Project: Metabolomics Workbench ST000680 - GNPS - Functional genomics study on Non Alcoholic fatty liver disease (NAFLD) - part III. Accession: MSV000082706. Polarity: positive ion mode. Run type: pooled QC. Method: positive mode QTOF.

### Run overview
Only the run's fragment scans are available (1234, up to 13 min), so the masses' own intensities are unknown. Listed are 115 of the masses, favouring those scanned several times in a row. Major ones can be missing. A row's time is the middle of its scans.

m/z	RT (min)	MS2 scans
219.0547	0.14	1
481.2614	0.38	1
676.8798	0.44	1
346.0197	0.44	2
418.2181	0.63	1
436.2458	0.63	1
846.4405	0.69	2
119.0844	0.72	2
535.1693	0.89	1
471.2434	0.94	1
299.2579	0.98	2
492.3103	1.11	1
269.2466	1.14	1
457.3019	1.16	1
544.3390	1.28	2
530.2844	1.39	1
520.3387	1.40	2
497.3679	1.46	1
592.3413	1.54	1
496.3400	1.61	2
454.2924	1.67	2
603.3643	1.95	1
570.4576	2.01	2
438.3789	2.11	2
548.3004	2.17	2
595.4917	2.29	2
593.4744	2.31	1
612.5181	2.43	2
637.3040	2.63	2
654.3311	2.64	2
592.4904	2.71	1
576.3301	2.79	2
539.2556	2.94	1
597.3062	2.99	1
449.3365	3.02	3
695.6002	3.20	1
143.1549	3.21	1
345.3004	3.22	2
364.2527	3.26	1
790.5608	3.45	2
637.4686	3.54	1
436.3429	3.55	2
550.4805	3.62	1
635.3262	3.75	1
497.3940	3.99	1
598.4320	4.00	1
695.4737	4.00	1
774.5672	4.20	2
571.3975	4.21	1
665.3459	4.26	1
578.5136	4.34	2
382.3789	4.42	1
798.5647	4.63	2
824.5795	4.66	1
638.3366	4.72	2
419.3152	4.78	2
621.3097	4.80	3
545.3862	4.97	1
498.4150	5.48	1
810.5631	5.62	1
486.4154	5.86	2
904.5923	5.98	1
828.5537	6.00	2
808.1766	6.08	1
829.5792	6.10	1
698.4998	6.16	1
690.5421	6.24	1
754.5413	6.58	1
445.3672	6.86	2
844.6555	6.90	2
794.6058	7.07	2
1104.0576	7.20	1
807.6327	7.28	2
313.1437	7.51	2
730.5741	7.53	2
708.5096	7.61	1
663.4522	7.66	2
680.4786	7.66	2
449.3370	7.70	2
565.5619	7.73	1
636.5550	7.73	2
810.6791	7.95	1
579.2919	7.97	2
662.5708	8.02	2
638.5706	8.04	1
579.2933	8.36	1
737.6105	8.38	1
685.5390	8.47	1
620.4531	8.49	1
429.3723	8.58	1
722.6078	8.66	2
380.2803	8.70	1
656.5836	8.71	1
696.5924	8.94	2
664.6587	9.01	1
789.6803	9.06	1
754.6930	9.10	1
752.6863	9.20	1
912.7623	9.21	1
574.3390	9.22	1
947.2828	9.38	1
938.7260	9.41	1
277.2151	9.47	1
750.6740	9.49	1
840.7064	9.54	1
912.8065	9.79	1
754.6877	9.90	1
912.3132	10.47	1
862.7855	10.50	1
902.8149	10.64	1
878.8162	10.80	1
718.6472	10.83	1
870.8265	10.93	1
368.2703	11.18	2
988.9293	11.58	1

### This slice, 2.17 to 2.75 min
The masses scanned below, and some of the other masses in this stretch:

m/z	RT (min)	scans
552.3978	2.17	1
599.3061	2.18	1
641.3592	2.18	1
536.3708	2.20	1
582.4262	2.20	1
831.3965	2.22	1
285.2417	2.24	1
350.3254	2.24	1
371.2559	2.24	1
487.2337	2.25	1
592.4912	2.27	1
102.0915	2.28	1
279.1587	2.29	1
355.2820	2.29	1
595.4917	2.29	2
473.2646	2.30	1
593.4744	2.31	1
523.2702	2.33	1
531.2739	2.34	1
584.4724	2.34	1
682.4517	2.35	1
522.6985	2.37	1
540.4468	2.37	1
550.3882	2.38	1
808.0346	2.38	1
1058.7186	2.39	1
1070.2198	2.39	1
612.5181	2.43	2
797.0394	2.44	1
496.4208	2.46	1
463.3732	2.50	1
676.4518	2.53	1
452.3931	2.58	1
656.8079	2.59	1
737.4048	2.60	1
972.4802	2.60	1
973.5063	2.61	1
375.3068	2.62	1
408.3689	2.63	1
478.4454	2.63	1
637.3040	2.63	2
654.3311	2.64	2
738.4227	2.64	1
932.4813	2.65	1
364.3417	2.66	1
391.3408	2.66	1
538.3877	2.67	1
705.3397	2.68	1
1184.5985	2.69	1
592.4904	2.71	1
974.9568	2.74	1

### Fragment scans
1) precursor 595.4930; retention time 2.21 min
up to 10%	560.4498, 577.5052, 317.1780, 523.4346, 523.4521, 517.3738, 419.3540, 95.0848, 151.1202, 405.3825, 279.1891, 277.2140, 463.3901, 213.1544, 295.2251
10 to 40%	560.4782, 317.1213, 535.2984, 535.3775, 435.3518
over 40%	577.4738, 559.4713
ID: Ion formula probably C36H67O6+.

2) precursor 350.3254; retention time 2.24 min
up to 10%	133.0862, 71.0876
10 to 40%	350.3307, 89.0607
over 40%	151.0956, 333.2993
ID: Tentatively 2-[2-(2-tridecoxyethoxy)ethoxy]ethanol, CCCCCCCCCCCCCOCCOCCOCCO or a related isomer (C19H40O4, [M+NH4]+). (p = 0.51). Likely class: Organooxygen compounds.
Peaks: 333.2993: C19H41O4+ (loss of NH3) | 151.0956: C6H15O4+ (loss of C13H29N)

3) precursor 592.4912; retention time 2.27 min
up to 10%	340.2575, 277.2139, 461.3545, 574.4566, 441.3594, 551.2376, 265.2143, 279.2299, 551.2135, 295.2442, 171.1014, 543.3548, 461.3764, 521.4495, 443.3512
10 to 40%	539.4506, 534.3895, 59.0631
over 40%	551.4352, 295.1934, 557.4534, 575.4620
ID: Ion formula probably C36H66NO5+. This spectrum alone may not be enough to confirm it.

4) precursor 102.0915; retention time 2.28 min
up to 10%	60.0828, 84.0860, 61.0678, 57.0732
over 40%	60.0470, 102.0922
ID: Ion formula probably C5H12NO+.

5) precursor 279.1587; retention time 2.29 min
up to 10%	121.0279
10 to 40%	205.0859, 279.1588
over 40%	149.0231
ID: C16H23O4+; most likely C16H22O4 as [M+H]+. No structure assigned. (p = 0.88). Likely class: Benzene and substituted derivatives.
Structure candidates for C16H22O4 [M+H]+, most likely first: 0.38 Dibutyl phthalate, CCCCOC(=O)c1ccccc1C(=O)OCCCC | 0.08 Diisobutyl phthalate, CC(C)COC(=O)c1ccccc1C(=O)OCC(C)C | 0.06 Octyl hydrogen phthalate, CCCCCCCCOC(=O)c1ccccc1C(=O)O | 0.03 Butyl isobutyl phthalate, CCCCOC(=O)c1ccccc1C(=O)OCC(C)C | 0.45 none of these
Peaks: 279.1588: C16H23O4+ (precursor) | 205.0859: C12H13O3+ (loss of C4H10O) | 149.0231: C8H5O3+ (loss of C8H18O) | 121.0279: C7H5O2+ (loss of C9H18O2)

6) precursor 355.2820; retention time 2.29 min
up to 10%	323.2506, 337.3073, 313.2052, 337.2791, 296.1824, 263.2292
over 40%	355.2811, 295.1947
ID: Appears at about the same time as scan 2, and the two masses fit one molecule, C19H40O4, as [M+NH4]+ there and [M+Na]+ here. The ion is then C19H40NaO4+.

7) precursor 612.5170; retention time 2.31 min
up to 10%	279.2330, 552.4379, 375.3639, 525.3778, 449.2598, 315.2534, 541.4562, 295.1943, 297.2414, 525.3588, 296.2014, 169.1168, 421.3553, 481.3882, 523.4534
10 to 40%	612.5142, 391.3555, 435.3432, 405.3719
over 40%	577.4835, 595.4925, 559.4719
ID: C36H70NO6+; most likely C36H66O6 as [M+NH4]+. No structure assigned. (p = 0.85).
Peaks: 612.5142: C36H70NO6+ (precursor) | 595.4925: C36H67O6+ (loss of NH3) | 577.4835: C36H65O5+ (loss of H2O + NH3) | 559.4719: C36H63O4+ (loss of 2 H2O + NH3) | 405.3719: C27H49O2+ | 391.3555: C26H47O2+ | 315.2534: C18H35O4+

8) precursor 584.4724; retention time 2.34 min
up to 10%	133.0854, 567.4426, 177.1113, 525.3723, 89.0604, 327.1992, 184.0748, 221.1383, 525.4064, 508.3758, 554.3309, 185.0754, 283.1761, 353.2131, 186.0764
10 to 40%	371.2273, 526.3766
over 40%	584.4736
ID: Tentatively CCCCCCCCCCCCCCOCCOCCOCCOCCOCCOCCOCCOCCO or a related isomer (C30H62O9, [M+NH4]+). (p = 0.51). Likely class: Organooxygen compounds.
Structure candidates for C30H62O9 [M+NH4]+, most likely first: 0.39 CCCCCCCCCCCCCCOCCOCCOCCOCCOCCOCCOCCOCCO | 0.05 CCCCCCCCCCCCC(C)OCCOCCOCCOCCOCCOCCOCCOCCO (in silico) | 0.56 none of these
Peaks: 584.4736: C30H66NO9+ (precursor) | 371.2273: C16H35O9+ | 327.1992: C14H31O8+ | 177.1113: C8H17O4+ | 133.0854: C6H13O3+ | 89.0604: C4H9O2+

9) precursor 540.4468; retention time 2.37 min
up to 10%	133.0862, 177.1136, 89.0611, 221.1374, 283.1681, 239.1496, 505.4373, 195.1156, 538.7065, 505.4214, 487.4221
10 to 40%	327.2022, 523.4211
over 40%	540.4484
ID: C28H62NO8+; most likely C28H58O8 as [M+NH4]+. No structure assigned. (p = 0.87).
Structure candidates for C28H58O8 [M+NH4]+, most likely first: 0.26 CCCCCCCCCCCCCCOCCOCCOCCOCCOCCOCCOCCO | 0.06 CCCCCCCCCCCCC(C)OCCOCCOCCOCCOCCOCCOCCO (in silico) | 0.68 none of these
Peaks: 540.4484: C28H62NO8+ (precursor) | 523.4211: C28H59O8+ (loss of NH3) | 327.2022: C14H31O8+

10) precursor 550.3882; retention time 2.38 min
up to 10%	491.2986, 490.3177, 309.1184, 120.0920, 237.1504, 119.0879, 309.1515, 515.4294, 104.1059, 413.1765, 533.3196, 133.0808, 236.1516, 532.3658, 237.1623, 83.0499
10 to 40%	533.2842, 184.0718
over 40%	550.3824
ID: lysophosphatidylcholine; LPC 20:1; C28H56NO7P; [M+H]+. The chain is known only by its carbons and double bonds.
Peaks: 550.3824: C28H57NO7P+ (precursor) | 104.1059: C5H14NO+

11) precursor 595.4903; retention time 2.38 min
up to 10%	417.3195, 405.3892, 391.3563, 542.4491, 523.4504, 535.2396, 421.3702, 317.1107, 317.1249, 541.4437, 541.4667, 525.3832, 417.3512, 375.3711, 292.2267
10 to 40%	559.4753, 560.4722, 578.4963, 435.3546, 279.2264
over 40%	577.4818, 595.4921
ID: Ion formula probably C36H67O6+. This scan alone may not settle the call. (p = 0.76).
Peaks: 595.4921: C36H67O6+ (precursor) | 577.4818: C36H65O5+ (loss of H2O) | 523.4504: C36H59O2+ | 417.3195: C23H45O6+ (loss of C13H22) | 391.3563: C26H47O2+

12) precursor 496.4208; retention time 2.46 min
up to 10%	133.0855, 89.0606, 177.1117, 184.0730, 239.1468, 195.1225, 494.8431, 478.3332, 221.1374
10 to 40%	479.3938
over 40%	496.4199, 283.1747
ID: C26H58NO7+; most likely C26H54O7 as [M+NH4]+. No structure assigned. (p = 0.99). Likely class: Organooxygen compounds.
Peaks: 496.4199: C26H58NO7+ (precursor) | 479.3938: C26H55O7+ (loss of NH3) | 283.1747: C12H27O7+

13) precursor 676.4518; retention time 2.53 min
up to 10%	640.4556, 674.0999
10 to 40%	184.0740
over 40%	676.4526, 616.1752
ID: Ion formula probably C35H67NO9P+. This scan alone may not settle the call.

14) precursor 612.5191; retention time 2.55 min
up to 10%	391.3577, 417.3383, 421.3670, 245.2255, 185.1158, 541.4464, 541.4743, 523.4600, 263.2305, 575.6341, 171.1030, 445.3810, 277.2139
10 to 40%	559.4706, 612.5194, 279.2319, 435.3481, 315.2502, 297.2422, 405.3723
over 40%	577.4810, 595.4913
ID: C36H70NO6+; most likely C36H66O6 as [M+NH4]+. No structure assigned. (p = 0.85).
Peaks: 612.5194: C36H70NO6+ (precursor) | 595.4913: C36H67O6+ (loss of NH3) | 577.4810: C36H65O5+ (loss of H2O + NH3) | 559.4706: C36H63O4+ (loss of 2 H2O + NH3) | 421.3670: C27H49O3+ (loss of C9H21NO3) | 405.3723: C27H49O2+ | 391.3577: C26H47O2+ | 297.2422: C18H33O3+ | 279.2319: C18H31O2+

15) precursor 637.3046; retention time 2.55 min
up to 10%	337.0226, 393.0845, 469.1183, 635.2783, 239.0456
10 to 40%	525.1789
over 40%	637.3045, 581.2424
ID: Ion formula probably C33H51O8P2+. This ion alone may not settle the call. (p = 0.76).
Peaks: 637.3045: C33H51O8P2+ (precursor) | 581.2424: C29H43O8P2+ (loss of C4H8) | 525.1789: C25H35O8P2+ (loss of C8H16) | 469.1183: C21H27O8P2+ (loss of C12H24) | 393.0845: C15H23O8P2+ | 337.0226: C11H15O8P2+

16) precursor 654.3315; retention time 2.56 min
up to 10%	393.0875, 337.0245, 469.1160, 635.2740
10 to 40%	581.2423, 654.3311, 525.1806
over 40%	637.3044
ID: Tentatively CC(C)(C)c1ccc(OP2(=O)OCC3(CO2)COP(=O)(Oc2ccc(C(C)(C)C)cc2C(C)(C)C)OC3)c(C(C)(C)C)c1 (C33H50O8P2, [M+NH4]+). (p = 0.63).
Structure candidates for C33H50O8P2 [M+NH4]+, most likely first: 0.63 CC(C)(C)c1ccc(OP2(=O)OCC3(CO2)COP(=O)(Oc2ccc(C(C)(C)C)cc2C(C)(C)C)OC3)c(C(C)(C)C)c1 | 0.37 none of these
Peaks: 654.3311: C33H54NO8P2+ (precursor) | 637.3044: C33H51O8P2+ (loss of NH3) | 581.2423: C29H43O8P2+ (loss of C4H11N) | 525.1806: C25H35O8P2+ (loss of C8H19N)

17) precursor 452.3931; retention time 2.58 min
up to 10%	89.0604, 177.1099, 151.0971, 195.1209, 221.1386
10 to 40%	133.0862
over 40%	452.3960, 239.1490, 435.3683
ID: C24H54NO6+; most likely C24H50O6 as [M+NH4]+. No structure assigned. (p = 0.98).
Structure candidates for C24H50O6 [M+NH4]+, most likely first: 0.43 CCCCCCCCCCCCCCOCCOCCOCCOCCOCCO | 0.05 CCCCCCCCCCCCC(C)OCCOCCOCCOCCOCCO (in silico) | 0.52 none of these
Peaks: 452.3960: C24H54NO6+ (precursor) | 435.3683: C24H51O6+ (loss of NH3) | 239.1490: C10H23O6+

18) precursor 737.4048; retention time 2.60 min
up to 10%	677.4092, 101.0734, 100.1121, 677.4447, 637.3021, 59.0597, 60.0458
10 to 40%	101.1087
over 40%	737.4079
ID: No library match. No formula scored well. Fragments with one fitting formula: 100.1121 C6H14N+, 59.0597 C2H7N2+.

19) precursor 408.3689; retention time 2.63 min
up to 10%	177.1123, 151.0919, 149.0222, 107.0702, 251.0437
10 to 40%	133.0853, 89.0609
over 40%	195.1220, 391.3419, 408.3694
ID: Tentatively 2-[2-[2-(2-tetradecoxyethoxy)ethoxy]ethoxy]ethanol, CCCCCCCCCCCCCCOCCOCCOCCOCCO or a related isomer (C22H46O5, [M+NH4]+). (p = 0.51). Likely class: Organooxygen compounds.
Peaks: 408.3694: C22H50NO5+ (precursor) | 391.3419: C22H47O5+ (loss of NH3) | 195.1220: C8H19O5+

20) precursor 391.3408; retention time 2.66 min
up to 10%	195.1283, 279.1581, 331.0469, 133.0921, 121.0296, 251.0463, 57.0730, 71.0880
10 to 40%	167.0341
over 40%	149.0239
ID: Comes out with scan 19, and the two masses fit one molecule, C22H46O5, as [M+NH4]+ there and [M+H]+ here. So this ion is probably C22H47O5+.

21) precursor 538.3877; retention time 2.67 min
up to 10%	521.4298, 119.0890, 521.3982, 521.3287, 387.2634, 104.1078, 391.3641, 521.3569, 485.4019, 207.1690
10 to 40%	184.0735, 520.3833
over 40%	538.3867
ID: Fragments are those of a lysophosphatidylcholine. Mass fits LPC 19:0, C27H56NO7P, as [M+H]+. The spectrum gives chain length, not branching or attachment site.
Peaks: 538.3867: C27H57NO7P+ (precursor) | 521.3569: C27H54O7P+ (loss of NH3) | 184.0735: C5H15NO4P+

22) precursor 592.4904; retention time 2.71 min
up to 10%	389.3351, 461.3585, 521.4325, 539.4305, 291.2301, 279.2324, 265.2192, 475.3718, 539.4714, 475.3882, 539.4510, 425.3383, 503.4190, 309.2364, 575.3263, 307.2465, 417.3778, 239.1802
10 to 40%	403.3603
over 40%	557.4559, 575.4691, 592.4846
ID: C36H66NO5+; most likely C36H62O5 as [M+NH4]+. No structure assigned. (p = 0.92).
Peaks: 575.4691: C36H63O5+ (loss of NH3) | 557.4559: C36H61O4+ (loss of H2O + NH3) | 521.4325: C36H57O2+ | 291.2301: C19H31O2+ | 279.2324: C18H31O2+

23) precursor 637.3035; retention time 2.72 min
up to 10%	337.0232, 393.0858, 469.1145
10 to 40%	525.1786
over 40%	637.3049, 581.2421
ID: Comes out with scan 16, and the two masses fit one molecule, C33H50O8P2, as [M+NH4]+ there and [M+H]+ here. So this ion is probably C33H51O8P2+.
Peaks: 637.3049: C33H51O8P2+ (precursor) | 581.2421: C29H43O8P2+ (loss of C4H8) | 525.1786: C25H35O8P2+ (loss of C8H16) | 469.1145: C21H27O8P2+ (loss of C12H24) | 393.0858: C15H23O8P2+ | 337.0232: C11H15O8P2+

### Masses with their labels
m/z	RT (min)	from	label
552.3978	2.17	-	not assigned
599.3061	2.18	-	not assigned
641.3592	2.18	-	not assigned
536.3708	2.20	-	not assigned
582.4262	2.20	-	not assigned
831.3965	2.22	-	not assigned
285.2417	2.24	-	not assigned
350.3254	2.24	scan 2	tentatively 2-[2-(2-tridecoxyethoxy)ethoxy]ethanol or an isomer, C19H40O4 [M+NH4]+, usually a lab contaminant
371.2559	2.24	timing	probably [M+K]+ of the molecule that gives 350.3254 (tentatively 2-[2-(2-tridecoxyethoxy)ethoxy]ethanol or an isomer), usually a lab contaminant
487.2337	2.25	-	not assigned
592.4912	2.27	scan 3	tentatively C36H66NO5+
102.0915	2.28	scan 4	tentatively C5H12NO+
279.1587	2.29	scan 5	probably C16H22O4 [M+H]+
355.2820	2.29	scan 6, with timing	probably [M+Na]+ of the molecule that gives 350.3254 (tentatively 2-[2-(2-tridecoxyethoxy)ethoxy]ethanol or an isomer), usually a lab contaminant
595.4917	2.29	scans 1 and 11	tentatively C36H67O6+
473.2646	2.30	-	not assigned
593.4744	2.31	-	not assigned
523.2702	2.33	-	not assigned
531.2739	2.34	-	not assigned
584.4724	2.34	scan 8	tentatively CCCCCCCCCCCCCCOCCOCCOCCOCCOCCOCCOCCOCCO or an isomer, C30H62O9 [M+NH4]+, usually a lab contaminant
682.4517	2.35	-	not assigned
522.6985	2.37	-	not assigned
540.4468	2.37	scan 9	probably C28H58O8 [M+NH4]+
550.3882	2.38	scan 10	LPC 20:1, C28H56NO7P [M+H]+
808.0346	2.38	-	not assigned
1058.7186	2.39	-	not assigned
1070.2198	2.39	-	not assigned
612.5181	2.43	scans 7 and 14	probably C36H66O6 [M+NH4]+
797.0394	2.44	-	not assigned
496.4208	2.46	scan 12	probably C26H54O7 [M+NH4]+
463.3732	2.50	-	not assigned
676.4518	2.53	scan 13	tentatively C35H67NO9P+
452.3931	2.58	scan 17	probably C24H50O6 [M+NH4]+
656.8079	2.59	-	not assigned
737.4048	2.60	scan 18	not assigned
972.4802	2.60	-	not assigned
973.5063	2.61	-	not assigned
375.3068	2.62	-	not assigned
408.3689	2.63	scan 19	tentatively 2-[2-[2-(2-tetradecoxyethoxy)ethoxy]ethoxy]ethanol or an isomer, C22H46O5 [M+NH4]+, usually a lab contaminant
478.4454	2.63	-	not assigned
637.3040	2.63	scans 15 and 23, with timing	probably [M+H]+ of the molecule that gives 654.3311 (C33H50O8P2), usually a lab contaminant
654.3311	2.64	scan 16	tentatively CC(C)(C)c1ccc(OP2(=O)OCC3(CO2)COP(=O)(Oc2ccc(C(C)(C)C)cc2C(C)(C)C)OC3)c(C(C)(C)C)c1, C33H50O8P2 [M+NH4]+, usually a lab contaminant
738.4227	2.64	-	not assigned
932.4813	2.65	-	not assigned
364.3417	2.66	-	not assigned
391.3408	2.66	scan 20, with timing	probably [M+H]+ of the molecule that gives 408.3689 (C22H46O5), usually a lab contaminant
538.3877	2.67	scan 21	LPC 19:0, C27H56NO7P [M+H]+
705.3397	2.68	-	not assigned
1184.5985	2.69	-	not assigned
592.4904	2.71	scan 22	probably C36H62O5 [M+NH4]+
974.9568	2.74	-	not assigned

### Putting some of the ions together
- At 2.24 min, 3 masses probably come from one molecule, tentatively 2-[2-(2-tridecoxyethoxy)ethoxy]ethanol or an isomer (C19H40O4), usually a lab contaminant: 350.3254 [M+NH4]+, 355.2820 [M+Na]+ and 371.2559 [M+K]+.
- At 2.63 min, 2 masses probably come from one molecule, tentatively 2-[2-[2-(2-tetradecoxyethoxy)ethoxy]ethoxy]ethanol or an isomer (C22H46O5), usually a lab contaminant: 408.3689 [M+NH4]+ and 391.3408 [M+H]+.
- At 2.64 min, 2 masses probably come from one molecule, tentatively CC(C)(C)c1ccc(OP2(=O)OCC3(CO2)COP(=O)(Oc2ccc(C(C)(C)C)cc2C(C)(C)C)OC3)c(C(C)(C)C)c1 (C33H50O8P2), usually a lab contaminant: 654.3311 [M+NH4]+ and 637.3040 [M+H]+.